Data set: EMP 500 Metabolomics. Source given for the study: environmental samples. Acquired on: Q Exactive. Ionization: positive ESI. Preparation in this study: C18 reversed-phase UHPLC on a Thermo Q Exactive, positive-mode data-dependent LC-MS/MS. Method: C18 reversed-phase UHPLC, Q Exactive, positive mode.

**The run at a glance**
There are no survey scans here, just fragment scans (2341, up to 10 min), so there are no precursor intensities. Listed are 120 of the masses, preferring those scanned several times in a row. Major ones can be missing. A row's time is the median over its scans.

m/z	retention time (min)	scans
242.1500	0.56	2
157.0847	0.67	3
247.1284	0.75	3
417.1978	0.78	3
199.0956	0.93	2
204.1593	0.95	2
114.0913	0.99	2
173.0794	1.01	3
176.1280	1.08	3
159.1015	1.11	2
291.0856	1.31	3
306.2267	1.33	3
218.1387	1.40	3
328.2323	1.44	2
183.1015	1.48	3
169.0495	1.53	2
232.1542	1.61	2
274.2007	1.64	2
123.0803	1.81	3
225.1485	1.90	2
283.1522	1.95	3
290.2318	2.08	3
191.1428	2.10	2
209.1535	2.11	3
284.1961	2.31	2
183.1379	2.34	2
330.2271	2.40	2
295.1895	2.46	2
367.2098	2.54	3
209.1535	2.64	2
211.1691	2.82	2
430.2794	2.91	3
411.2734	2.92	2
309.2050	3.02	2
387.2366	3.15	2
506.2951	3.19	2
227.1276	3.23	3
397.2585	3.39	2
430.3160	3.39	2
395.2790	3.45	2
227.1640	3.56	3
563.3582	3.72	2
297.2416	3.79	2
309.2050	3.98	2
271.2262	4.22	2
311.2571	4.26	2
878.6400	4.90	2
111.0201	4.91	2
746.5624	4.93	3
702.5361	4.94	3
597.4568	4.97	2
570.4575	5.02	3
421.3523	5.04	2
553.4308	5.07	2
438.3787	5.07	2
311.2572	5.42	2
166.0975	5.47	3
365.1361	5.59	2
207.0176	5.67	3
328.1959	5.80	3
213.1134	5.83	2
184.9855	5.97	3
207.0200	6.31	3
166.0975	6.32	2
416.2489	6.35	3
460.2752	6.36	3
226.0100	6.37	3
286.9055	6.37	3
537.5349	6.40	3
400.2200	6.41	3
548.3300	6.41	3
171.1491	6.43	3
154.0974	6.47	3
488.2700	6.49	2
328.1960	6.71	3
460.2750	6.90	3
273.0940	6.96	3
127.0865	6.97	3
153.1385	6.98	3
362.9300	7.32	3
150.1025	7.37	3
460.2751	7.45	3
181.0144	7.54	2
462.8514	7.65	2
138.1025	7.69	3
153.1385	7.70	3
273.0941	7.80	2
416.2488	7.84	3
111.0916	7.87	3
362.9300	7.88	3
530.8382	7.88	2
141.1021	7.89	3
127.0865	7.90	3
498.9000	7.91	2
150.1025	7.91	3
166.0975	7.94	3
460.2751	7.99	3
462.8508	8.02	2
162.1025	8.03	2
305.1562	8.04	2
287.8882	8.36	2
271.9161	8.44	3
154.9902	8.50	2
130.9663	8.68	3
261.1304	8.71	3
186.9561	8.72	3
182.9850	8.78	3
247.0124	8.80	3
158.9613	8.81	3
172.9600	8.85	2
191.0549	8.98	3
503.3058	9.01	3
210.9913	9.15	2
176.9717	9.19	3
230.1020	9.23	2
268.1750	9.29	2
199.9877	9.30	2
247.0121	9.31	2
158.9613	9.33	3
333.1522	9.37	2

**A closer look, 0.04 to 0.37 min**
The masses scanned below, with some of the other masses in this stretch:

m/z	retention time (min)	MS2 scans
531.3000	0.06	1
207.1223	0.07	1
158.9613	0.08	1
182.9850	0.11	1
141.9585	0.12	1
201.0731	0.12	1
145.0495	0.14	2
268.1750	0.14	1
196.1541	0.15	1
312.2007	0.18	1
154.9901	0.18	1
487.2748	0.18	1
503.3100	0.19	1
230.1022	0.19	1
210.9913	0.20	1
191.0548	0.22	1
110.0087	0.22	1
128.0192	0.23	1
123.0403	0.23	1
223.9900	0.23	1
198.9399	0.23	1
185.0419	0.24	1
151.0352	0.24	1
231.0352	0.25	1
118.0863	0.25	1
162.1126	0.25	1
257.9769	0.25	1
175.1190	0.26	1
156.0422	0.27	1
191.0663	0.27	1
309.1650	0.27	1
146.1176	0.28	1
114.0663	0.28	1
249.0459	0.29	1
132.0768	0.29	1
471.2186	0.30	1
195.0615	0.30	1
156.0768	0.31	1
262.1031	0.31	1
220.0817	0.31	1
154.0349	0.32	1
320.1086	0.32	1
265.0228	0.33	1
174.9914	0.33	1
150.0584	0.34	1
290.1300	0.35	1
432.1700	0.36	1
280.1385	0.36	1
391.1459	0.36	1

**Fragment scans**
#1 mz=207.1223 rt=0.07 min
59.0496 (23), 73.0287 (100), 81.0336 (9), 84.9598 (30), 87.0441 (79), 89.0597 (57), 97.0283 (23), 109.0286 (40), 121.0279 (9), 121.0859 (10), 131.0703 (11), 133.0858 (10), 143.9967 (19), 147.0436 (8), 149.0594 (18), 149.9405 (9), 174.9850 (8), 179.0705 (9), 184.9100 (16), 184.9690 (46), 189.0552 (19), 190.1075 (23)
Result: C9H19O5+; most likely C9H18O5 as [M+H]+. No structure assigned.
Peak assignments: 59.0496 C3H7O+ (loss of C6H12O4); 73.0287 C3H5O2+ (loss of C6H14O3); 81.0336 C5H5O+; 87.0441 C4H7O2+ (loss of C5H12O3); 89.0597 C4H9O2+ (loss of C5H10O3); 97.0283 C5H5O2+; 109.0286 C6H5O2+; 121.0859 C5H13O3+ (loss of C4H6O2); 131.0703 C6H11O3+ (loss of C3H8O2); 133.0858 C6H13O3+ (loss of C3H6O2)

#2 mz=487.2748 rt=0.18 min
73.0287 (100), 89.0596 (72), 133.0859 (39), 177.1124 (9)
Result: Ion formula probably C21H43O12+.
Peak assignments: 73.0287 C3H5O2+; 89.0596 C4H9O2+; 133.0859 C6H13O3+; 177.1124 C8H17O4+
Chance of each structure for C21H42O12 [M+H]+: O=COCCOCCOCCOCCOCCOCCOCCOCCOCCOCCO (in silico) (0.14); other (0.86)

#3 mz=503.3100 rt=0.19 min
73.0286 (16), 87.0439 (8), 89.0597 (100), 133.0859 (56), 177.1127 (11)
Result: Small ions: 89.0597 C4H9O2+, 87.0439 C4H7O2+, 73.0286 C3H5O2+. Possible markers: 89.0597 (polyethylene glycol unit). Tentative formulas, best first: C28H43N2O6+ 0.26.

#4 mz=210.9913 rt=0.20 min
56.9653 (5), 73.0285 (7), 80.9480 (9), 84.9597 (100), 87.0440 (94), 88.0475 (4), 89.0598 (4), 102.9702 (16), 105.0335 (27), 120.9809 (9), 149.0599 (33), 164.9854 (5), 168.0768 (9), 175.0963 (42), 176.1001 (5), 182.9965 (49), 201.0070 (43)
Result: Neutral losses: CO to 182.9965. Small ions: 87.0440 C4H7O2+, 73.0285 C3H5O2+.

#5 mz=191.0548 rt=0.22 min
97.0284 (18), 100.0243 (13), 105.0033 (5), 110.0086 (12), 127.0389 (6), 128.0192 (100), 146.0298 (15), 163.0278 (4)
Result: Ion formula probably C7H11O6+. Much of the strong signal is not assigned to this ion.

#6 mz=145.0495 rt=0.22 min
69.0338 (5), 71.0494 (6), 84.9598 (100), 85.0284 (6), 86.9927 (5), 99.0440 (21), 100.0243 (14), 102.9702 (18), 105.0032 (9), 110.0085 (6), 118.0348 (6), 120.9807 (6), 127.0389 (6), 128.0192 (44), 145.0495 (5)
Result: The ion is C6H9O4+. A better scan would help confirm this. Much of the strong signal is not assigned to this ion.

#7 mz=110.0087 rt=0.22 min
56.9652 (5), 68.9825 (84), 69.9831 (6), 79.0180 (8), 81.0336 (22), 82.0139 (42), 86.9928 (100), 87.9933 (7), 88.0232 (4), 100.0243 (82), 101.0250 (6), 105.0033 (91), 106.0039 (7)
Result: Reads as magnesium adduct ion (MgC3H4NO2+).

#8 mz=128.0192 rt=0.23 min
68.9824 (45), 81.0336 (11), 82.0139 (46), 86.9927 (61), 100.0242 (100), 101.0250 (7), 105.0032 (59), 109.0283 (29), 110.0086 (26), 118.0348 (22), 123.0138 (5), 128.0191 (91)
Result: Reads as magnesium adduct ion (MgC3H6NO3+).

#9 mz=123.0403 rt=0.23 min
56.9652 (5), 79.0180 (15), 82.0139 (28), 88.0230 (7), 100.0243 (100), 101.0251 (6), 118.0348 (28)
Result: Reads as magnesium adduct ion (MgC4H7N2O+).

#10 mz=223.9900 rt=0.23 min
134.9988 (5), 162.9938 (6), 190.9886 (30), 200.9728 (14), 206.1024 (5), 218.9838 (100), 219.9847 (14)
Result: Likely metal adduct ion.

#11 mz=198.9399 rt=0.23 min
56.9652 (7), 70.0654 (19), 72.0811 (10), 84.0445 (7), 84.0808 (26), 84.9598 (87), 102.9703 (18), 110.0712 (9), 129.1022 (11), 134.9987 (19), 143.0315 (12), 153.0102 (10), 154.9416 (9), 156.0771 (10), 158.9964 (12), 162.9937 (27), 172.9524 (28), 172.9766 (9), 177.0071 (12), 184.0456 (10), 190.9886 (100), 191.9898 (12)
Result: Likely inorganic or metal-containing ion. A better scan would help confirm this.

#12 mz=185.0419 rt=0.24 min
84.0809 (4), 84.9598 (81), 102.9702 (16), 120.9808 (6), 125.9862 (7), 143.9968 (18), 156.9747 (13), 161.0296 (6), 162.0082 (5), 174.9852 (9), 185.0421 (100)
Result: Ion formula probably C6H10NaO5+. A better scan would help confirm this. Much of the strong signal is not assigned to this ion.

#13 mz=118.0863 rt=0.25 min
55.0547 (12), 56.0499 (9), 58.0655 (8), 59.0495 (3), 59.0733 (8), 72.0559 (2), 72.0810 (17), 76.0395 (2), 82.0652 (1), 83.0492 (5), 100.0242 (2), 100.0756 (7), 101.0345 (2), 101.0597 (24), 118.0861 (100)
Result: Level 3: C5H11NO2 | [M+H]+ | 5-aminopentanoate or isomer | NCCCCC(=O)O The spectrum does not separate it from 3-Amino-2,2-dimethylpropanoic acid (CC(C)(CN)C(=O)O).
Peak assignments: 55.0547 C4H7+ (loss of CH5NO2); 56.0499 C3H6N+ (loss of C2H6O2); 58.0655 C3H8N+ (loss of C2H4O2); 59.0495 C3H7O+ (loss of C2H5NO); 72.0810 C4H10N+ (loss of CH2O2); 82.0652 C5H8N+ (loss of 2 H2O); 83.0492 C5H7O+ (loss of H2O + NH3); 100.0756 C5H10NO+ (loss of H2O); 101.0597 C5H9O2+ (loss of NH3); 118.0861 C5H12NO2+ (precursor)

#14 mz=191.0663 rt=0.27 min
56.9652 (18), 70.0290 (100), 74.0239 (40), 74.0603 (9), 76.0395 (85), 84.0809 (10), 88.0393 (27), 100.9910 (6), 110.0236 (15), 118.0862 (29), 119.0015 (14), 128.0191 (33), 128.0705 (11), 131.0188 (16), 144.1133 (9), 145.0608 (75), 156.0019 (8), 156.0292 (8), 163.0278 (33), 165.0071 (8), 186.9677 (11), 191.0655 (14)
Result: C6H11N2O5+; most likely C6H10N2O5 as [M+H]+. No structure assigned.
Peak assignments: 70.0290 C3H4NO+ (loss of C3H7NO4); 74.0239 C2H4NO2+ (loss of C4H7NO3); 74.0603 C3H8NO+ (loss of C3H3NO4); 76.0395 C2H6NO2+ (loss of C4H5NO3); 84.0809 C5H10N+ (loss of CHNO5); 88.0393 C3H6NO2+ (loss of C3H5NO3); 110.0236 C5H4NO2+; 145.0608 C5H9N2O3+ (loss of CH2O2); 156.0292 C6H6NO4+ (loss of H2O + NH3); 191.0655 C6H11N2O5+ (precursor)
Chance of each structure for C6H10N2O5 [M+H]+: NC(CC(=O)O)C(=O)NCC(=O)O (0.21); H-ASP(GLY-OH)-OH, NC(CC(=O)NCC(=O)O)C(=O)O (0.18); Glycyl-dl-aspartic acid, NCC(=O)NC(CC(=O)O)C(=O)O (0.05); other (0.56)

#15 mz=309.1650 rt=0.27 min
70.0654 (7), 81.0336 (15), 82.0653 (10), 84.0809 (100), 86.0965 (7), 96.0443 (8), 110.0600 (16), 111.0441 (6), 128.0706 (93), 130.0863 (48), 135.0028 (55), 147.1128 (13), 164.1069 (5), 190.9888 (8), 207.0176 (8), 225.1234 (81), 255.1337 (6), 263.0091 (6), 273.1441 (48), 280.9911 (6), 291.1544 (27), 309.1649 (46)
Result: Tentative: fructosyl-lysine (C12H24N2O7, [M+H]+), O=C(CNCCCCC(N)C(=O)O)C(O)C(O)C(O)CO, or a close isomer.
Peak assignments: 81.0336 C5H5O+; 82.0653 C5H8N+; 84.0809 C5H10N+; 86.0965 C5H12N+; 96.0443 C5H6NO+; 110.0600 C6H8NO+; 111.0441 C6H7O2+; 128.0706 C6H10NO2+ (loss of C6H15NO5); 130.0863 C6H12NO2+ (loss of C6H13NO5); 147.1128 C6H15N2O2+ (loss of C6H10O5); 164.1069 C10H14NO+; 225.1234 C11H17N2O3+; 255.1337 C12H19N2O4+ (loss of 3 H2O); 273.1441 C12H21N2O5+ (loss of 2 H2O); 291.1544 C12H23N2O6+ (loss of H2O); 309.1649 C12H25N2O7+ (precursor)

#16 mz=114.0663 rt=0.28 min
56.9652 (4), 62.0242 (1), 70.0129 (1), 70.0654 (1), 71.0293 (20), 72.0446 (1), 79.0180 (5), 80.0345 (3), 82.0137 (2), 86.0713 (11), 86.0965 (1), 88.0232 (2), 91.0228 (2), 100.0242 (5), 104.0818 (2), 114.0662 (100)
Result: The ion is C4H8N3O+.

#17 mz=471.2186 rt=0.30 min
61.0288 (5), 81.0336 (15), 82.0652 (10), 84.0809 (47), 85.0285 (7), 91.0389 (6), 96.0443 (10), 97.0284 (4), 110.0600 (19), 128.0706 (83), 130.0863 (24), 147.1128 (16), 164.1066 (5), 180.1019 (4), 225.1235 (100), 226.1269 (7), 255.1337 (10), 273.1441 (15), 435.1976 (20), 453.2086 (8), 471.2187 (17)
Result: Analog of fructosyl-lysine (NC(CCCCNCC(=O)C(O)C(O)C(O)CO)C(=O)O); mass difference +162.0528, +C6H10O5. That gives C18H34N2O12 ([M+H]+). The link is tentative.
Peak assignments: 81.0336 C5H5O+; 82.0652 C5H8N+; 84.0809 C5H10N+; 85.0285 C4H5O2+; 96.0443 C5H6NO+; 97.0284 C5H5O2+; 110.0600 C6H8NO+; 128.0706 C6H10NO2+; 130.0863 C6H12NO2+; 147.1128 C6H15N2O2+; 164.1066 C10H14NO+; 180.1019 C10H14NO2+; 225.1235 C11H17N2O3+; 255.1337 C12H19N2O4+; 273.1441 C12H21N2O5+ (loss of C6H14O7); 435.1976 C18H31N2O10+ (loss of 2 H2O); 453.2086 C18H33N2O11+ (loss of H2O); 471.2187 C18H35N2O12+ (precursor)

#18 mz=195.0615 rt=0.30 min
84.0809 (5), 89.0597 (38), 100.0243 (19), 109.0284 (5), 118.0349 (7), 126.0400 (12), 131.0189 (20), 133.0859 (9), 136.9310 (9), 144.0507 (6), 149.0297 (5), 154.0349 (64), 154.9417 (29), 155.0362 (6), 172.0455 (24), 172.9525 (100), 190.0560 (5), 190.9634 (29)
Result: Ion formula probably C8H12NaO4+. Another ion of the same compound would help confirm this. Much of the strong signal is not assigned to this ion.

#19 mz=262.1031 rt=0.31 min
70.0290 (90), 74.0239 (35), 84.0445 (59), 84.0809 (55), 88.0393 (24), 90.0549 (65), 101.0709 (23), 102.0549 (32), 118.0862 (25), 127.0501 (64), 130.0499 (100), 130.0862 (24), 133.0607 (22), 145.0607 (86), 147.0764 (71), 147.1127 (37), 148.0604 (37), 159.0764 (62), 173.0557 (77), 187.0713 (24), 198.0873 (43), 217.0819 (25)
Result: C9H16N3O6+; most likely C9H15N3O6 as [M+H]+. No structure assigned.
Peak assignments: 70.0290 C3H4NO+ (loss of C6H12N2O5); 74.0239 C2H4NO2+ (loss of C7H12N2O4); 84.0445 C4H6NO+ (loss of C5H10N2O5); 84.0809 C5H10N+ (loss of C4H6N2O6); 88.0393 C3H6NO2+ (loss of C6H10N2O4); 90.0549 C3H8NO2+ (loss of C6H8N2O4); 101.0709 C4H9N2O+ (loss of C5H7NO5); 102.0549 C4H8NO2+ (loss of C5H8N2O4); 118.0862 C5H12NO2+ (loss of C4H4N2O4); 127.0501 C5H7N2O2+ (loss of C4H9NO4); 130.0499 C5H8NO3+ (loss of C4H8N2O3); 130.0862 C6H12NO2+ (loss of C3H4N2O4); 133.0607 C4H9N2O3+ (loss of C5H7NO3); 145.0607 C5H9N2O3+ (loss of C4H7NO3); 147.0764 C5H11N2O3+ (loss of C4H5NO3); 147.1127 C6H15N2O2+ (loss of C3HNO4); 148.0604 C5H10NO4+ (loss of C4H6N2O2); 159.0764 C6H11N2O3+ (loss of C3H5NO3); 173.0557 C6H9N2O4+ (loss of C3H7NO2); 187.0713 C7H11N2O4+ (loss of C2H5NO2); 198.0873 C8H12N3O3+ (loss of CH2O2 + H2O); 217.0819 C8H13N2O5+ (loss of CH3NO)
Chance of each structure for C9H15N3O6 [M+H]+: CC(NC(=O)CNC(=O)CC(N)C(=O)O)C(=O)O (in silico) (0.05); Asp-Gly-Ala, CC(NC(=O)CNC(=O)C(N)CC(=O)O)C(=O)O (0.05); Gly-Asp-Ala, CC(NC(=O)C(CC(=O)O)NC(=O)CN)C(=O)O (0.04); other (0.86)

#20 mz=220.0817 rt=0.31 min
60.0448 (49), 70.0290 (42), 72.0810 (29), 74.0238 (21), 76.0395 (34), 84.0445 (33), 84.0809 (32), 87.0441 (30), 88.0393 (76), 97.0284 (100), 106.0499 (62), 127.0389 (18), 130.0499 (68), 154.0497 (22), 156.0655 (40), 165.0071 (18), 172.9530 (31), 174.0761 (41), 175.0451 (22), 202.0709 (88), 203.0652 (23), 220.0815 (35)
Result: C8H14NO6+; most likely C8H13NO6 as [M+H]+. No structure assigned. Class: Carboxylic acids and derivatives.
Peak assignments: 60.0448 C2H6NO+ (loss of C6H8O5); 70.0290 C3H4NO+ (loss of C5H10O5); 72.0810 C4H10N+ (loss of C4H4O6); 74.0238 C2H4NO2+ (loss of C6H10O4); 76.0395 C2H6NO2+ (loss of C6H8O4); 84.0445 C4H6NO+ (loss of C4H8O5); 84.0809 C5H10N+ (loss of C3H4O6); 87.0441 C4H7O2+ (loss of C4H7NO4); 88.0393 C3H6NO2+ (loss of C5H8O4); 97.0284 C5H5O2+ (loss of C3H9NO4); 106.0499 C3H8NO3+ (loss of C5H6O3); 127.0389 C6H7O3+ (loss of C2H7NO3); 130.0499 C5H8NO3+ (loss of C3H6O3); 154.0497 C7H8NO3+; 156.0655 C7H10NO3+ (loss of CH2O2 + H2O); 174.0761 C7H12NO4+ (loss of CH2O2); 202.0709 C8H12NO5+ (loss of H2O); 220.0815 C8H14NO6+ (precursor)
Chance of each structure for C8H13NO6 [M+H]+: O=C(O)CCCC(=O)NC(CO)C(=O)O (in silico) (0.13); other (0.87)

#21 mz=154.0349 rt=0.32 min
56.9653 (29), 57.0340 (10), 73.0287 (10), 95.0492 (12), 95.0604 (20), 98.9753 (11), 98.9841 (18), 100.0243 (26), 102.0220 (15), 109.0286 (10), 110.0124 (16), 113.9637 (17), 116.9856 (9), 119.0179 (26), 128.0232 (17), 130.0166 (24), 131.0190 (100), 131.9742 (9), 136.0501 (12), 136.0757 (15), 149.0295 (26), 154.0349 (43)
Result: Not annotated.

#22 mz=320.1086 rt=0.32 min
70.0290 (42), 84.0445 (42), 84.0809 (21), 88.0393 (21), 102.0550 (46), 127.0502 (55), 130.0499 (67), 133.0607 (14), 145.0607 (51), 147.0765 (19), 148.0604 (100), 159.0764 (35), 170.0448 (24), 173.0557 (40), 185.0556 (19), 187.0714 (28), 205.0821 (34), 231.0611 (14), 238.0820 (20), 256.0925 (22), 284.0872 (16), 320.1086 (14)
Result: C11H18N3O8+; most likely C11H17N3O8 as [M+H]+. No structure assigned.
Peak assignments: 70.0290 C3H4NO+; 84.0445 C4H6NO+; 84.0809 C5H10N+; 88.0393 C3H6NO2+; 102.0550 C4H8NO2+; 127.0502 C5H7N2O2+ (loss of C6H11NO6); 130.0499 C5H8NO3+ (loss of C6H10N2O5); 133.0607 C4H9N2O3+ (loss of C7H9NO5); 145.0607 C5H9N2O3+ (loss of C6H9NO5); 147.0765 C5H11N2O3+ (loss of C6H7NO5); 148.0604 C5H10NO4+ (loss of C6H8N2O4); 159.0764 C6H11N2O3+ (loss of C5H7NO5); 170.0448 C7H8NO4+ (loss of C4H10N2O4); 173.0557 C6H9N2O4+ (loss of C5H9NO4); 185.0556 C7H9N2O4+ (loss of C4H9NO4); 187.0714 C7H11N2O4+ (loss of C4H7NO4); 205.0821 C7H13N2O5+ (loss of C4H5NO3); 231.0611 C8H11N2O6+ (loss of C3H7NO2); 238.0820 C10H12N3O4+; 256.0925 C10H14N3O5+ (loss of CH2O2 + H2O); 284.0872 C11H14N3O6+ (loss of 2 H2O); 320.1086 C11H18N3O8+ (precursor)
Chance of each structure for C11H17N3O8 [M+H]+: Asp-Gly-Glu, NC(CC(=O)O)C(=O)NCC(=O)NC(CCC(=O)O)C(=O)O (0.26); NC(CC(=O)NCC(=O)NC(CCC(=O)O)C(=O)O)C(=O)O (in silico) (0.04); other (0.70)

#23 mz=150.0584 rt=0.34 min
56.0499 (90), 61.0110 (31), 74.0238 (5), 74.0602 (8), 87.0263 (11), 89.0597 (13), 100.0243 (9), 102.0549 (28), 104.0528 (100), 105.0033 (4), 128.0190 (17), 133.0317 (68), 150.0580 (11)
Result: Level 2: Methionine | C5H11NO2S | [M+H]+ | CSCCC(N)C(=O)O. (Organic acids and derivatives > Carboxylic acids and derivatives).
Peak assignments: 56.0499 C3H6N+ (loss of C2H6O2S); 61.0110 C2H5S+ (loss of C3H7NO2); 74.0238 C2H4NO2+ (loss of C3H8S); 74.0602 C3H8NO+ (loss of C2H4OS); 87.0263 C4H7S+ (loss of CH5NO2); 102.0549 C4H8NO2+ (loss of CH4S); 104.0528 C4H10NS+ (loss of CH2O2); 133.0317 C5H9O2S+ (loss of NH3); 150.0580 C5H12NO2S+ (precursor)

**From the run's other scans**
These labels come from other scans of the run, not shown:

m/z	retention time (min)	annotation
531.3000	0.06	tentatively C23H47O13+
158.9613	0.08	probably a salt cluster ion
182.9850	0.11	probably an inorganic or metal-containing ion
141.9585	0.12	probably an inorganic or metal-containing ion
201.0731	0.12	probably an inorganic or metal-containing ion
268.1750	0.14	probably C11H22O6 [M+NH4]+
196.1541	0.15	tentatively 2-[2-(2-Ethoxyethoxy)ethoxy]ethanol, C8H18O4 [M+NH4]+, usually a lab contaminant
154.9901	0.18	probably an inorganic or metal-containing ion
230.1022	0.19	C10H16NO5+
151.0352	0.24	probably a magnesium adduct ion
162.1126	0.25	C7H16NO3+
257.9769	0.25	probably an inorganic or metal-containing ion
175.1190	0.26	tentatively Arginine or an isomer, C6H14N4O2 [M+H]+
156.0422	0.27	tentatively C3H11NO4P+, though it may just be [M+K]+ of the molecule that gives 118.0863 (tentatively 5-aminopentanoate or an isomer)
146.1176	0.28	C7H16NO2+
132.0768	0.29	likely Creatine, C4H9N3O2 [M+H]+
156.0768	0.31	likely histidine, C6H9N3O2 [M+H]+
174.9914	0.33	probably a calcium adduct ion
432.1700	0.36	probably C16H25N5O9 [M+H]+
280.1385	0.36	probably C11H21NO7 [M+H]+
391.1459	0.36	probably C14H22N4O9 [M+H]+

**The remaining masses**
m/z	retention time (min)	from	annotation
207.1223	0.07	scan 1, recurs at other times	probably C9H18O5 [M+H]+ (perhaps background, or a peak's tail)
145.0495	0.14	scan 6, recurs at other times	probably C6H9O4+ (the spectrum may be mixed) (perhaps background, or a peak's tail)
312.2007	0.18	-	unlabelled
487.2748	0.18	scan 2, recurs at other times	tentatively C21H43O12+ (perhaps background, or a peak's tail)
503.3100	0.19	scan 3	unlabelled
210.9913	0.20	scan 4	unlabelled
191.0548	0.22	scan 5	tentatively C7H11O6+ (the spectrum may be mixed)
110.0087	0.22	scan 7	probably a magnesium adduct ion
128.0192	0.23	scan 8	probably a magnesium adduct ion
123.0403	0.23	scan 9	probably a magnesium adduct ion
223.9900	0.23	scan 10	probably a metal adduct ion
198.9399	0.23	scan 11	probably an inorganic or metal-containing ion
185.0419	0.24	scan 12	tentatively C6H10NaO5+ (the spectrum may be mixed)
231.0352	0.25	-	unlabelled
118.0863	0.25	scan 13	tentatively 5-aminopentanoate or an isomer, C5H11NO2 [M+H]+
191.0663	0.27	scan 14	probably C6H10N2O5 [M+H]+
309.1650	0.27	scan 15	tentatively fructosyl-lysine or an isomer, C12H24N2O7 [M+H]+
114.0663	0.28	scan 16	probably C4H8N3O+
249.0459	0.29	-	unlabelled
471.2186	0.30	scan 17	probably C18H34N2O12 [M+H]+
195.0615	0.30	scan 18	tentatively C8H12NaO4+ (the spectrum may be mixed)
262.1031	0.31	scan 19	probably C9H15N3O6 [M+H]+
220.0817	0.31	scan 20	probably C8H13NO6 [M+H]+
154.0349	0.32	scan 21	unlabelled
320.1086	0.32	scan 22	probably C11H17N3O8 [M+H]+
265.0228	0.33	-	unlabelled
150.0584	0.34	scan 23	putatively Methionine, C5H11NO2S [M+H]+
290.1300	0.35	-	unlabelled